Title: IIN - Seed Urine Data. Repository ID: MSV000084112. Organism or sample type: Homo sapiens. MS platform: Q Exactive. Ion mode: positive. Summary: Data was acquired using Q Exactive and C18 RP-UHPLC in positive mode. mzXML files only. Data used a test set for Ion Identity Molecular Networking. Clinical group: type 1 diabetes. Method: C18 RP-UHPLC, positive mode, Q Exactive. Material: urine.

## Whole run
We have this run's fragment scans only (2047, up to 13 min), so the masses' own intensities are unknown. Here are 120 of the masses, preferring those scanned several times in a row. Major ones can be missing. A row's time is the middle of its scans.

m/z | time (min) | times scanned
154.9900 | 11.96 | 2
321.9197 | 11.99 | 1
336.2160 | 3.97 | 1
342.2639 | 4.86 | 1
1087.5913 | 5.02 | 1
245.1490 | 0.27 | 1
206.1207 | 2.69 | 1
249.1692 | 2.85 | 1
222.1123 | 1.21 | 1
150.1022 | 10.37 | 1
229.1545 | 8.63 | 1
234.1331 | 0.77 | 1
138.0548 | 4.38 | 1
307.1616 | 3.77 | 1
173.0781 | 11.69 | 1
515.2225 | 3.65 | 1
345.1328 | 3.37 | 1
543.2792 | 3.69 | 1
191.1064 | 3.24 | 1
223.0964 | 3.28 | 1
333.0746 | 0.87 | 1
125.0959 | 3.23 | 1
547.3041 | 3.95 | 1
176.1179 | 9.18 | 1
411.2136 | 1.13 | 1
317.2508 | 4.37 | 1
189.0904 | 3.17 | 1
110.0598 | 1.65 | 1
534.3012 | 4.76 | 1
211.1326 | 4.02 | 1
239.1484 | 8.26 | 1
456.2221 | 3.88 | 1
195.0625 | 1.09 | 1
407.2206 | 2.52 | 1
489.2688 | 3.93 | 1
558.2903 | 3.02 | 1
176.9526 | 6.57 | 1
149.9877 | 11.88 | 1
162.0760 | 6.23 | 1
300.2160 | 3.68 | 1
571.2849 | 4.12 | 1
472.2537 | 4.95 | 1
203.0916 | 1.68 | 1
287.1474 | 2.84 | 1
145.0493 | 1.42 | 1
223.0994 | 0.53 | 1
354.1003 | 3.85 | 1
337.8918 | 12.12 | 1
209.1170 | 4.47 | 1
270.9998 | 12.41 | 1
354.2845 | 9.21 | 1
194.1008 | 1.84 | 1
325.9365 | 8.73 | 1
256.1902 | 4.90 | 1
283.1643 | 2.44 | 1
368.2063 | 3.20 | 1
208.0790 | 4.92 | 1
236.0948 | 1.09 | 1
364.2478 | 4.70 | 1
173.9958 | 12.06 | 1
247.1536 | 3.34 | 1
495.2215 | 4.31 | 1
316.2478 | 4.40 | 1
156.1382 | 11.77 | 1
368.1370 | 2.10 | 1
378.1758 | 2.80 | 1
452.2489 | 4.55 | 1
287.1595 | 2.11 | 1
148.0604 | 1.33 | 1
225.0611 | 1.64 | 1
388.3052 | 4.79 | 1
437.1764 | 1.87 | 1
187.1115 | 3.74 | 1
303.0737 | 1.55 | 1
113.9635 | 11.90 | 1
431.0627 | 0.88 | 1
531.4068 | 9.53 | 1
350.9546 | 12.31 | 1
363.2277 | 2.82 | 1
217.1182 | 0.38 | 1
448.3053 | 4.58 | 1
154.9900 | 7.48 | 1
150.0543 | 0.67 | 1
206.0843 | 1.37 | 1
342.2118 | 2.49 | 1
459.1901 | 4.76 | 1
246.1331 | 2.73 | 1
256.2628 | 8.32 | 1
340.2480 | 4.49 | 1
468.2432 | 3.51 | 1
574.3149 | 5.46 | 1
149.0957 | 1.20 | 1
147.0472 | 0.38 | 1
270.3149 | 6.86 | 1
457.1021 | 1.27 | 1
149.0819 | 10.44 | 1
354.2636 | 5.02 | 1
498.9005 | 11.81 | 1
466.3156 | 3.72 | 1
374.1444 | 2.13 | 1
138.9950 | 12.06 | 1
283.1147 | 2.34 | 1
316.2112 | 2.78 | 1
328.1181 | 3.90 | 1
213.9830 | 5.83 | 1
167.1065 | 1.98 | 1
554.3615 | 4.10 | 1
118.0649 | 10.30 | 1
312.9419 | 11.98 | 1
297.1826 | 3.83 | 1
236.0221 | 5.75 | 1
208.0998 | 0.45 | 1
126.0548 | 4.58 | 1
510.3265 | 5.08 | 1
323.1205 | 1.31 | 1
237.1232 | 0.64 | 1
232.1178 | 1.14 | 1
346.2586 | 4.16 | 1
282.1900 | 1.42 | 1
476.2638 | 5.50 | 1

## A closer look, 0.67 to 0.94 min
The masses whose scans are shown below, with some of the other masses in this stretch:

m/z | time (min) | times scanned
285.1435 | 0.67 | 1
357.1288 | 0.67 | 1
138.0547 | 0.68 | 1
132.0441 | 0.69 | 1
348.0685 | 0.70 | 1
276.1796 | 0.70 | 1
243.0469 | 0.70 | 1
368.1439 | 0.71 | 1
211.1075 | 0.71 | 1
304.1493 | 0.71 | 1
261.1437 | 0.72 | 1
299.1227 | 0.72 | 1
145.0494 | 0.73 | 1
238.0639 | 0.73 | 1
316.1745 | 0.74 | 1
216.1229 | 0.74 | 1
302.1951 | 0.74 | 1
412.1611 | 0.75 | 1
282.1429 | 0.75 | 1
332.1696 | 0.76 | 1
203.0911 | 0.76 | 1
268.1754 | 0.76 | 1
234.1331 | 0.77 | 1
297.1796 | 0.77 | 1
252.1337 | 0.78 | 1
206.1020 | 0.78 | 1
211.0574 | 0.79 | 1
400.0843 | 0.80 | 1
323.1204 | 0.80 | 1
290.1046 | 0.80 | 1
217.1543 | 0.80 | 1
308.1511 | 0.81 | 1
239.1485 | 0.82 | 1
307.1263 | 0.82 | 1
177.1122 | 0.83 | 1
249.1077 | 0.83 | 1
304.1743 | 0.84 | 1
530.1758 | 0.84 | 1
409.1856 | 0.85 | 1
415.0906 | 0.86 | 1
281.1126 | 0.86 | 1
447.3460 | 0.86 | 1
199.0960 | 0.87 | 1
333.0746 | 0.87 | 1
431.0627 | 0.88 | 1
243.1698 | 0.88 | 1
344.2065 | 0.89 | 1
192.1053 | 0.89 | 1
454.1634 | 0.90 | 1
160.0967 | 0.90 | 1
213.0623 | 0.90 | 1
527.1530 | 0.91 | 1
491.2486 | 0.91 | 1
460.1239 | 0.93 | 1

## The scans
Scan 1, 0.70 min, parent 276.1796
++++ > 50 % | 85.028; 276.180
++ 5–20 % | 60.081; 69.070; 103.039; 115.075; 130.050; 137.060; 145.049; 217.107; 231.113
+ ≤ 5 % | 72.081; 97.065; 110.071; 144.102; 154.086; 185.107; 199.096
Fragments are those of a acylcarnitine. Mass fits CAR 6:0;O, C13H25NO5, as [M+H]+. The places of the oxygens and of any double bond are not determined.
Fragment ions:
60.081 = C3H10N+
69.070 = C5H9+
85.028 = C4H5O2+
97.065 = C6H9O+
103.039 = C4H7O3+
115.075 = C6H11O2+
130.050 = C5H8NO3+
137.060 = C8H9O2+
145.049 = C6H9O4+
217.107 = C10H17O5+ loss of C3H9N
276.180 = C13H26NO5+ precursor

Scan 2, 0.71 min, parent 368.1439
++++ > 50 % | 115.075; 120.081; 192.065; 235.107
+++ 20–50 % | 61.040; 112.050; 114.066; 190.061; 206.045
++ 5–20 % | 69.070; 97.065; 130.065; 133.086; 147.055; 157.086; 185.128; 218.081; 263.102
C16H22N3O7+; most likely C16H21N3O7 as [M+H]+. No structure assigned. Confidence 0.97.
Fragment ions:
69.070 = C5H9+
97.065 = C6H9O+
112.050 = C4H6N3O+
114.066 = C4H8N3O+
115.075 = C6H11O2+
120.081 = C8H10N+
130.065 = C9H8N+
133.086 = C6H13O3+
147.055 = C8H7N2O+
157.086 = C8H13O3+
185.128 = C9H17N2O2+
190.061 = C9H8N3O2+
192.065 = C10H10NO3+
206.045 = C10H8NO4+
218.081 = C12H12NO3+
235.107 = C12H15N2O3+
263.102 = C13H15N2O4+
Ranked candidates for C16H21N3O7 [M+H]+:
Asp-Phe-Ser, NC(CC(=O)O)C(=O)NC(Cc1ccccc1)C(=O)NC(CO)C(=O)O, p=49%
Phe-Asp-Ser, NC(Cc1ccccc1)C(=O)NC(CC(=O)O)C(=O)NC(CO)C(=O)O, p=4%
none of these, p=47%

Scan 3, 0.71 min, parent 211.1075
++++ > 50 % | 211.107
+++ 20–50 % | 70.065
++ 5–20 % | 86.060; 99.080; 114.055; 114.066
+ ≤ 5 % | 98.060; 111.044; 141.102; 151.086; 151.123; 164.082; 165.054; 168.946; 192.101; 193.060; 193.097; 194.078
Ion formula C10H15N2O3+; adduct and structure open. Confidence 1.00. Class: Carboxylic acids and derivatives. Possibly formed in the source.
Fragment ions:
70.065 = C4H8N+
86.060 = C4H8NO+
98.060 = C5H8NO+
99.080 = C6H11O+
111.044 = C6H7O2+
114.055 = C5H8NO2+ loss of C5H7NO
141.102 = C7H13N2O+ loss of C3H2O2
151.086 = C8H11N2O+ loss of C2H4O2
165.054 = C9H9O3+ loss of CH6N2
211.107 = C10H15N2O3+ precursor

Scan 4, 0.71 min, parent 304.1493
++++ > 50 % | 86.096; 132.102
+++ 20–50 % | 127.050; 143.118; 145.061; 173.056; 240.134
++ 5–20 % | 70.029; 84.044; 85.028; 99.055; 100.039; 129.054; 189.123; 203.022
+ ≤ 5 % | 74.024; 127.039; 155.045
C12H22N3O6+; most likely C12H21N3O6 as [M+H]+. No structure assigned. Confidence 0.98.
Fragment ions:
70.029 = C3H4NO+
74.024 = C2H4NO2+
84.044 = C4H6NO+
85.028 = C4H5O2+
86.096 = C5H12N+
99.055 = C4H7N2O+
100.039 = C4H6NO2+
127.039 = C6H7O3+
127.050 = C5H7N2O2+
132.102 = C6H14NO2+
143.118 = C7H15N2O+
145.061 = C5H9N2O3+
155.045 = C6H7N2O3+
173.056 = C6H9N2O4+
189.123 = C8H17N2O3+
240.134 = C11H18N3O3+ loss of CH2O2 + H2O
Ranked candidates for C12H21N3O6 [M+H]+:
Asp-Gly-Leu, CC(C)CC(NC(=O)CNC(=O)C(N)CC(=O)O)C(=O)O, p=16%
Asp-Gly-Ile, CCC(C)C(NC(=O)CNC(=O)C(N)CC(=O)O)C(=O)O, p=9%
none of these, p=75%

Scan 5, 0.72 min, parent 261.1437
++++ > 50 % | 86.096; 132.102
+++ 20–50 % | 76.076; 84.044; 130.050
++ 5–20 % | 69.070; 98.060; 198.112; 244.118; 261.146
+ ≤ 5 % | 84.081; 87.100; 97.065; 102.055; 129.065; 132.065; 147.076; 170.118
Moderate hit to gamma-Glutamylleucine, C(N)(CCC(=O)NC(CC(C)C)C(=O)O)C(=O)O; C11H20N2O5 as [M+H]+. The formula is firmer than the structure. Class: Carboxylic acids and derivatives.
Fragment ions:
84.044 = C4H6NO+
86.096 = C5H12N+
102.055 = C4H8NO2+
130.050 = C5H8NO3+
132.102 = C6H14NO2+
170.118 = C9H16NO2+ loss of C2H5NO3
198.112 = C10H16NO3+ loss of CH5NO2
244.118 = C11H18NO5+ loss of NH3
261.146 = C11H21N2O5+ precursor

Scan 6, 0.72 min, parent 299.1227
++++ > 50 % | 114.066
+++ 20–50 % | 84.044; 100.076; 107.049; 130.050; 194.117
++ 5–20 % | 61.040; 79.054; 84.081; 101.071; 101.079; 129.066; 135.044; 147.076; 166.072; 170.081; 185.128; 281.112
Losses from the precursor: C5H7NO3 to 170.081. Low-mass fragments fit 170.081 C8H12NO3+, 166.072 C6H8N5O+, 147.076 C5H11N2O3+, 130.050 C5H8NO3+, 129.066 C5H9N2O2+, 114.066 C4H8N3O+, 107.049 C7H7O+, 101.071 C4H9N2O+, 100.076 C5H10NO+, 84.081 C5H10N+, 84.044 C4H6NO+, 79.054 C6H7+. No formula scored well. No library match.

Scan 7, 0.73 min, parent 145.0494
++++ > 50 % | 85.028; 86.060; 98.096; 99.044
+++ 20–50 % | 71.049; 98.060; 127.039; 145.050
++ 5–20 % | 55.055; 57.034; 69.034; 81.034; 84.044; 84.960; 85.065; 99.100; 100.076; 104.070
Ion formula C6H9O4+; adduct and structure open. Confidence 1.00.
Fragment ions:
55.055 = C4H7+ loss of C2H2O4
57.034 = C3H5O+ loss of C3H4O3
69.034 = C4H5O+ loss of C2H4O3
71.049 = C4H7O+ loss of C2H2O3
81.034 = C5H5O+ loss of CH2O2 + H2O
85.028 = C4H5O2+ loss of C2H4O2
99.044 = C5H7O2+ loss of CH2O2
127.039 = C6H7O3+ loss of H2O
145.050 = C6H9O4+ precursor

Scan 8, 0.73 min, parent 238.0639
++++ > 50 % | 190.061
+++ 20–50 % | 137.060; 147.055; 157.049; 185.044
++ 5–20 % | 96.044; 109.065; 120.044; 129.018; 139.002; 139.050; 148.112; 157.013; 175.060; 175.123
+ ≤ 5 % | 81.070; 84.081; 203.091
Best ion formula, uncertain: C10H12N3O2S+. Confidence 0.60.
Fragment ions:
81.070 = C6H9+
96.044 = C5H6NO+
109.065 = C7H9O+
120.044 = C7H6NO+
137.060 = C8H9O2+
139.050 = C6H7N2O2+ loss of C4H5NS
147.055 = C8H7N2O+ loss of C2H5NOS
190.061 = C9H8N3O2+ loss of CH4S

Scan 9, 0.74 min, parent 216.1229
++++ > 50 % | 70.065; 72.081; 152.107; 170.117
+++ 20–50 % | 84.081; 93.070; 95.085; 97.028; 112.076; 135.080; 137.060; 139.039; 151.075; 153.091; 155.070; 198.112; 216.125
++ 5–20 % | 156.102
Ion formula C10H18NO4+; adduct and structure open. Confidence 1.00.
Fragment ions:
70.065 = C4H8N+
72.081 = C4H10N+
84.081 = C5H10N+
93.070 = C7H9+
95.085 = C7H11+
97.028 = C5H5O2+
112.076 = C6H10NO+
135.080 = C9H11O+
137.060 = C8H9O2+
139.039 = C7H7O3+
151.075 = C9H11O2+
152.107 = C9H14NO+ loss of CH2O2 + H2O
153.091 = C9H13O2+ loss of CH5NO2
155.070 = C8H11O3+ loss of C2H7NO
156.102 = C8H14NO2+ loss of C2H4O2
170.117 = C9H16NO2+ loss of CH2O2
198.112 = C10H16NO3+ loss of H2O
216.125 = C10H18NO4+ precursor

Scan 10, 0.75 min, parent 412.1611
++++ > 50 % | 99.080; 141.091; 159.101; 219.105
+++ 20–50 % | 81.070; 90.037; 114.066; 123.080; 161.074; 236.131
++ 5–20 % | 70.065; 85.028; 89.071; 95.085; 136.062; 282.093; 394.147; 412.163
Low-mass fragments fit 159.101 C8H15O3+, 141.091 C8H13O2+, 136.062 C5H6N5+, 123.080 C8H11O+, 114.066 C4H8N3O+, 99.080 C6H11O+, 95.085 C7H11+, 89.071 C3H9N2O+, 85.028 C4H5O2+, 81.070 C6H9+, 70.065 C4H8N+. Tentative formulas, best first: C20H22N5O5+, score 0.39. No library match.

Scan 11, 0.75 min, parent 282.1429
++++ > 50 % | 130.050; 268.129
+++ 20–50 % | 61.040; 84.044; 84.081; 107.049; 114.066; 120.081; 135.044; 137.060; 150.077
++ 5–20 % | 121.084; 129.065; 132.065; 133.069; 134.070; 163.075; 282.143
Low-mass fragments fit 150.077 C6H8N5+, 132.065 C5H10NO3+, 130.050 C5H8NO3+, 129.065 C5H9N2O2+, 120.081 C8H10N+, 114.066 C4H8N3O+, 107.049 C7H7O+, 84.081 C5H10N+, 84.044 C4H6NO+. No formula scored well. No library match.

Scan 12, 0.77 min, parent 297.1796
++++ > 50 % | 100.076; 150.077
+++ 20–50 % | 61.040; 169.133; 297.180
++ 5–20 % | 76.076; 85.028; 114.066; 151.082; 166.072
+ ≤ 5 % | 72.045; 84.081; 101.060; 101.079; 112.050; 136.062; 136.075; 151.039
Low-mass fragments fit 169.133 C9H17N2O+, 166.072 C6H8N5O+, 150.077 C6H8N5+, 100.076 C5H10NO+, 85.028 C4H5O2+, 76.076 C3H10NO+. No formula scored well. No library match.

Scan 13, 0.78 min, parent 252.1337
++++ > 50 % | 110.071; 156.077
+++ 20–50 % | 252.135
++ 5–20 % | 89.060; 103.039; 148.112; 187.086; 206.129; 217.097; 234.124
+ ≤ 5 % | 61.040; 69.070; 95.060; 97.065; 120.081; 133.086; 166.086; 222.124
C12H18N3O3+; most likely C12H17N3O3 as [M+H]+. No structure assigned. Confidence 0.96.
Fragment ions:
69.070 = C5H9+
103.039 = C4H7O3+
110.071 = C5H8N3+
120.081 = C8H10N+
148.112 = C10H14N+
156.077 = C6H10N3O2+ loss of C6H8O
166.086 = C9H12NO2+ loss of C3H6N2O
187.086 = C11H11N2O+
206.129 = C11H16N3O+ loss of CH2O2
217.097 = C12H13N2O2+ loss of H2O + NH3
234.124 = C12H16N3O2+ loss of H2O
252.135 = C12H18N3O3+ precursor
Ranked candidates for C12H17N3O3 [M+H]+:
CCCC=CC(=O)NC(Cc1cnc[nH]1)C(=O)O (in silico), p=17%
none of these, p=83%

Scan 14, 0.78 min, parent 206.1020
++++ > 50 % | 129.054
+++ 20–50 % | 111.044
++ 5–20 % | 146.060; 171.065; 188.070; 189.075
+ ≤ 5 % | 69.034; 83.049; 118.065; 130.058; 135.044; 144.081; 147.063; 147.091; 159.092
Ion formula C8H16NO5+; adduct and structure open. Confidence 1.00.
Fragment ions:
111.044 = C6H7O2+
129.054 = C6H9O3+ loss of C2H7NO2
171.065 = C8H11O4+ loss of H2O + NH3
189.075 = C8H13O5+ loss of NH3

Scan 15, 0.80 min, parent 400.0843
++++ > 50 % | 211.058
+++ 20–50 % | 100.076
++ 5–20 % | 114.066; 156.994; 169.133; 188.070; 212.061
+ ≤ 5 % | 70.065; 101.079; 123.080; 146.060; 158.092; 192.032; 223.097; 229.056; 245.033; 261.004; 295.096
Low-mass fragments fit 169.133 C9H17N2O+, 114.066 C4H8N3O+, 100.076 C5H10NO+. No formula scored well. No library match.

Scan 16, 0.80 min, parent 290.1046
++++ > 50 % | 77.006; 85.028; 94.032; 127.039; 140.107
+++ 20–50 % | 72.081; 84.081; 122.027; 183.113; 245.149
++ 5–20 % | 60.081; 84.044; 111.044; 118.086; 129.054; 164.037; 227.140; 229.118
Tentative formulas, best first: C12H20NO5S+, score 0.52. The first would be C12H19NO5S as [M+H]+. If C12H20NO5S+: assigned ions: 164.037 C5H10NO3S+, 140.107 C8H14NO+, 129.054 C6H9O3+, 127.039 C6H7O3+, 122.027 C3H8NO2S+, 118.086 C5H12NO2+, 111.044 C6H7O2+, 94.032 C2H8NOS+, 85.028 C4H5O2+, 84.081 C5H10N+, 84.044 C4H6NO+, 77.006 C2H5OS+, 72.081 C4H10N+, 60.081 C3H10N+. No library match.

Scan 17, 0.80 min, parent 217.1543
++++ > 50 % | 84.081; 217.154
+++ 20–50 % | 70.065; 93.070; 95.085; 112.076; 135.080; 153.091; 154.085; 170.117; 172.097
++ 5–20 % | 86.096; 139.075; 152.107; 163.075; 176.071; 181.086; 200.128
Best ion formula, uncertain: C10H21N2O3+. Confidence 0.86.
Fragment ions:
70.065 = C4H8N+
84.081 = C5H10N+
86.096 = C5H12N+
93.070 = C7H9+
95.085 = C7H11+
112.076 = C6H10NO+
135.080 = C9H11O+
139.075 = C8H11O2+
152.107 = C9H14NO+
153.091 = C9H13O2+
154.085 = C8H12NO2+
170.117 = C9H16NO2+ loss of CH5NO
172.097 = C8H14NO3+ loss of C2H7N
200.128 = C10H18NO3+ loss of NH3
217.154 = C10H21N2O3+ precursor

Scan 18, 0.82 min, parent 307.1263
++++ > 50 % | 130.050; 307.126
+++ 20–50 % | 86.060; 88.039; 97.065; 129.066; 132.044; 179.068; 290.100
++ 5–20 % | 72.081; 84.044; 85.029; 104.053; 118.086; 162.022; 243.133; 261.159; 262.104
Best ion formula, uncertain: C13H20N2NaO5+. Confidence 0.57.
Fragment ions:
72.081 = C4H10N+
84.044 = C4H6NO+
85.029 = C4H5O2+
86.060 = C4H8NO+
88.039 = C3H6NO2+
97.065 = C6H9O+
118.086 = C5H12NO2+
129.066 = C5H9N2O2+
130.050 = C5H8NO3+
132.044 = C8H6NO+
179.068 = C8H12NaO3+
243.133 = C11H19N2O4+ loss of C2HNaO
262.104 = C12H17NNaO4+ loss of CH3NO
290.100 = C13H17NNaO5+ loss of NH3
307.126 = C13H20N2NaO5+ precursor

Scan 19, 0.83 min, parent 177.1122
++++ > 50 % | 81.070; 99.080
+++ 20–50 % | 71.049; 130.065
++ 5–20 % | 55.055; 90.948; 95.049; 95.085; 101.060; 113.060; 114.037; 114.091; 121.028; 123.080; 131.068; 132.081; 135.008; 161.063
C8H17O4+; most likely C8H16O4 as [M+H]+. No structure assigned. Confidence 0.95.
Fragment ions:
55.055 = C4H7+
71.049 = C4H7O+
81.070 = C6H9+
95.049 = C6H7O+
95.085 = C7H11+
99.080 = C6H11O+ loss of C2H6O3
101.060 = C5H9O2+ loss of C3H8O2
113.060 = C6H9O2+
123.080 = C8H11O+ loss of 3 H2O

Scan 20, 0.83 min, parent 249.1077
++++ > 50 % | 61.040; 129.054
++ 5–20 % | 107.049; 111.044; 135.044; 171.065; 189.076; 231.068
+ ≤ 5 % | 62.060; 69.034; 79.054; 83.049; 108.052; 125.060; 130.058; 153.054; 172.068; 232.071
C9H17N2O6+; most likely C9H16N2O6 as [M+H]+. No structure assigned. Confidence 0.76.
Fragment ions:
83.049 = C5H7O+
107.049 = C7H7O+
111.044 = C6H7O2+
129.054 = C6H9O3+
135.044 = C8H7O2+
153.054 = C8H9O3+
171.065 = C8H11O4+ loss of CH6N2O2
189.076 = C8H13O5+ loss of CH4N2O

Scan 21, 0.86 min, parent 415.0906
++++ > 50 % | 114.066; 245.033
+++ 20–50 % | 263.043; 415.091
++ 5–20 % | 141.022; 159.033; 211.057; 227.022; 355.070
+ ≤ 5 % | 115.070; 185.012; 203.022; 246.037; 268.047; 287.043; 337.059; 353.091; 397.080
Reads as metal adduct ion. Confidence 0.56.

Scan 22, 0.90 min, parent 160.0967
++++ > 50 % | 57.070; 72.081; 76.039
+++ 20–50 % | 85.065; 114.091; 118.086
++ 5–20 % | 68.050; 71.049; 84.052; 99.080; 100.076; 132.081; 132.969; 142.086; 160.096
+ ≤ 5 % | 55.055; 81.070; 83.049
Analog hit: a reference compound | CCCCC(=O)NC(CCC)C(=O)O | [M+H]+ | delta -42.0470 | -C3H6. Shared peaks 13, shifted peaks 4. Ion C7H14NO3+, neutral C7H13NO3. The formula is firmer than the structure.
Fragment ions:
55.055 = C4H7+
57.070 = C4H9+
72.081 = C4H10N+ loss of C3H4O3
76.039 = C2H6NO2+ loss of C5H8O
81.070 = C6H9+ loss of CH5NO3
83.049 = C5H7O+ loss of C2H7NO2
85.065 = C5H9O+ loss of C2H5NO2
114.091 = C6H12NO+ loss of CH2O2
118.086 = C5H12NO2+ loss of C2H2O
142.086 = C7H12NO2+ loss of H2O
160.096 = C7H14NO3+ precursor

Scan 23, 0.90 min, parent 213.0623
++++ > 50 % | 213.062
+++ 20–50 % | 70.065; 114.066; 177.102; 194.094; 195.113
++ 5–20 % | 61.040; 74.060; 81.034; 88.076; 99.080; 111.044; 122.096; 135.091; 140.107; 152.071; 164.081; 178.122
Low-mass fragments fit 152.071 C8H10NO2+, 114.066 C4H8N3O+, 111.044 C6H7O2+, 88.076 C4H10NO+, 81.034 C5H5O+, 74.060 C3H8NO+, 70.065 C4H8N+. No formula scored well. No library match.

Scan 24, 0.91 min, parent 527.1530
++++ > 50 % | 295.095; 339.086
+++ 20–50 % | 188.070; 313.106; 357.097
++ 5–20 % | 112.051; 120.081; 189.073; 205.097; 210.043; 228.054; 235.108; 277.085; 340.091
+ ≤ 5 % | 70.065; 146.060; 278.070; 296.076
Low-mass fragments fit 120.081 C8H10N+, 112.051 C4H6N3O+. No formula scored well. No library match.

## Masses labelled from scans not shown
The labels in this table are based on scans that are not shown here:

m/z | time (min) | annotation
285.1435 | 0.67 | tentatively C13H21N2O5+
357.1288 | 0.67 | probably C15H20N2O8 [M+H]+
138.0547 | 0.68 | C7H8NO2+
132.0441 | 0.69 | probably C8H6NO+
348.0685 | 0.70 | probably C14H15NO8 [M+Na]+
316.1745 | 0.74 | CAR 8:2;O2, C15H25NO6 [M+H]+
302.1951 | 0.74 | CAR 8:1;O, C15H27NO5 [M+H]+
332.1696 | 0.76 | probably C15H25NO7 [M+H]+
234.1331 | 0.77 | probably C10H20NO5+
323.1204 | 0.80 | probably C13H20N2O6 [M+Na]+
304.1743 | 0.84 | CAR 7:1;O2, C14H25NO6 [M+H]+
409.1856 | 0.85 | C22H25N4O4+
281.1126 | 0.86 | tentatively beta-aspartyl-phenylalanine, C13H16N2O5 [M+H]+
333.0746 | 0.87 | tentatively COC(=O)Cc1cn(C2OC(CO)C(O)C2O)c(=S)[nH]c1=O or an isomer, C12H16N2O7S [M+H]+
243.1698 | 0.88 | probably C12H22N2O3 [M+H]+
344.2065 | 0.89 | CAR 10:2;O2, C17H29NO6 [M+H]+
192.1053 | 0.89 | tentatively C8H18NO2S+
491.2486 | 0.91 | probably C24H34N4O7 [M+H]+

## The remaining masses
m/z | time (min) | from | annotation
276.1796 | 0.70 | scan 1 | CAR 6:0;O, C13H25NO5 [M+H]+
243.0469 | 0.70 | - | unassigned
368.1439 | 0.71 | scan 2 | probably C16H21N3O7 [M+H]+
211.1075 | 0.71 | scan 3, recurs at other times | C10H15N2O3+ (perhaps background, or a peak's tail)
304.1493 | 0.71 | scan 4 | probably C12H21N3O6 [M+H]+
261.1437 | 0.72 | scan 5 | tentatively gamma-Glutamylleucine or an isomer, C11H20N2O5 [M+H]+
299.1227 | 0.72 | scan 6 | unassigned
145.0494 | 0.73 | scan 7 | C6H9O4+
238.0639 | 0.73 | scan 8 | tentatively C10H12N3O2S+
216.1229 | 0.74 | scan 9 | C10H18NO4+
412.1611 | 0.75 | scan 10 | unassigned
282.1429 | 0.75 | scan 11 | unassigned
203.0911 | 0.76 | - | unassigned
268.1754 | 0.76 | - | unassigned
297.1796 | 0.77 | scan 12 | unassigned
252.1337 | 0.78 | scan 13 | probably C12H17N3O3 [M+H]+
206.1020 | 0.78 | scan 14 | C8H16NO5+
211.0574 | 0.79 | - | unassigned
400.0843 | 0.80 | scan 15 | unassigned
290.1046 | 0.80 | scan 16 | unassigned
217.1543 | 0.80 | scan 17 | tentatively C10H21N2O3+
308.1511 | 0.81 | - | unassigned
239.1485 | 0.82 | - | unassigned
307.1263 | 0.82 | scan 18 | tentatively C13H20N2NaO5+
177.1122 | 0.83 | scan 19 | probably C8H16O4 [M+H]+
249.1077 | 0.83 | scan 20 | probably C9H16N2O6 [M+H]+
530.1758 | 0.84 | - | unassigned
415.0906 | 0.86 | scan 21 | probably a metal adduct ion
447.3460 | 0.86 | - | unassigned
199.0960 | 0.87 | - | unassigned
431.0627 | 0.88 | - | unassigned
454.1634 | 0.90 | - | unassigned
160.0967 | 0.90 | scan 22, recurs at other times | probably C7H13NO3 [M+H]+ (perhaps background, or a peak's tail)
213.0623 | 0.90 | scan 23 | unassigned
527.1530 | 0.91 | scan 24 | unassigned
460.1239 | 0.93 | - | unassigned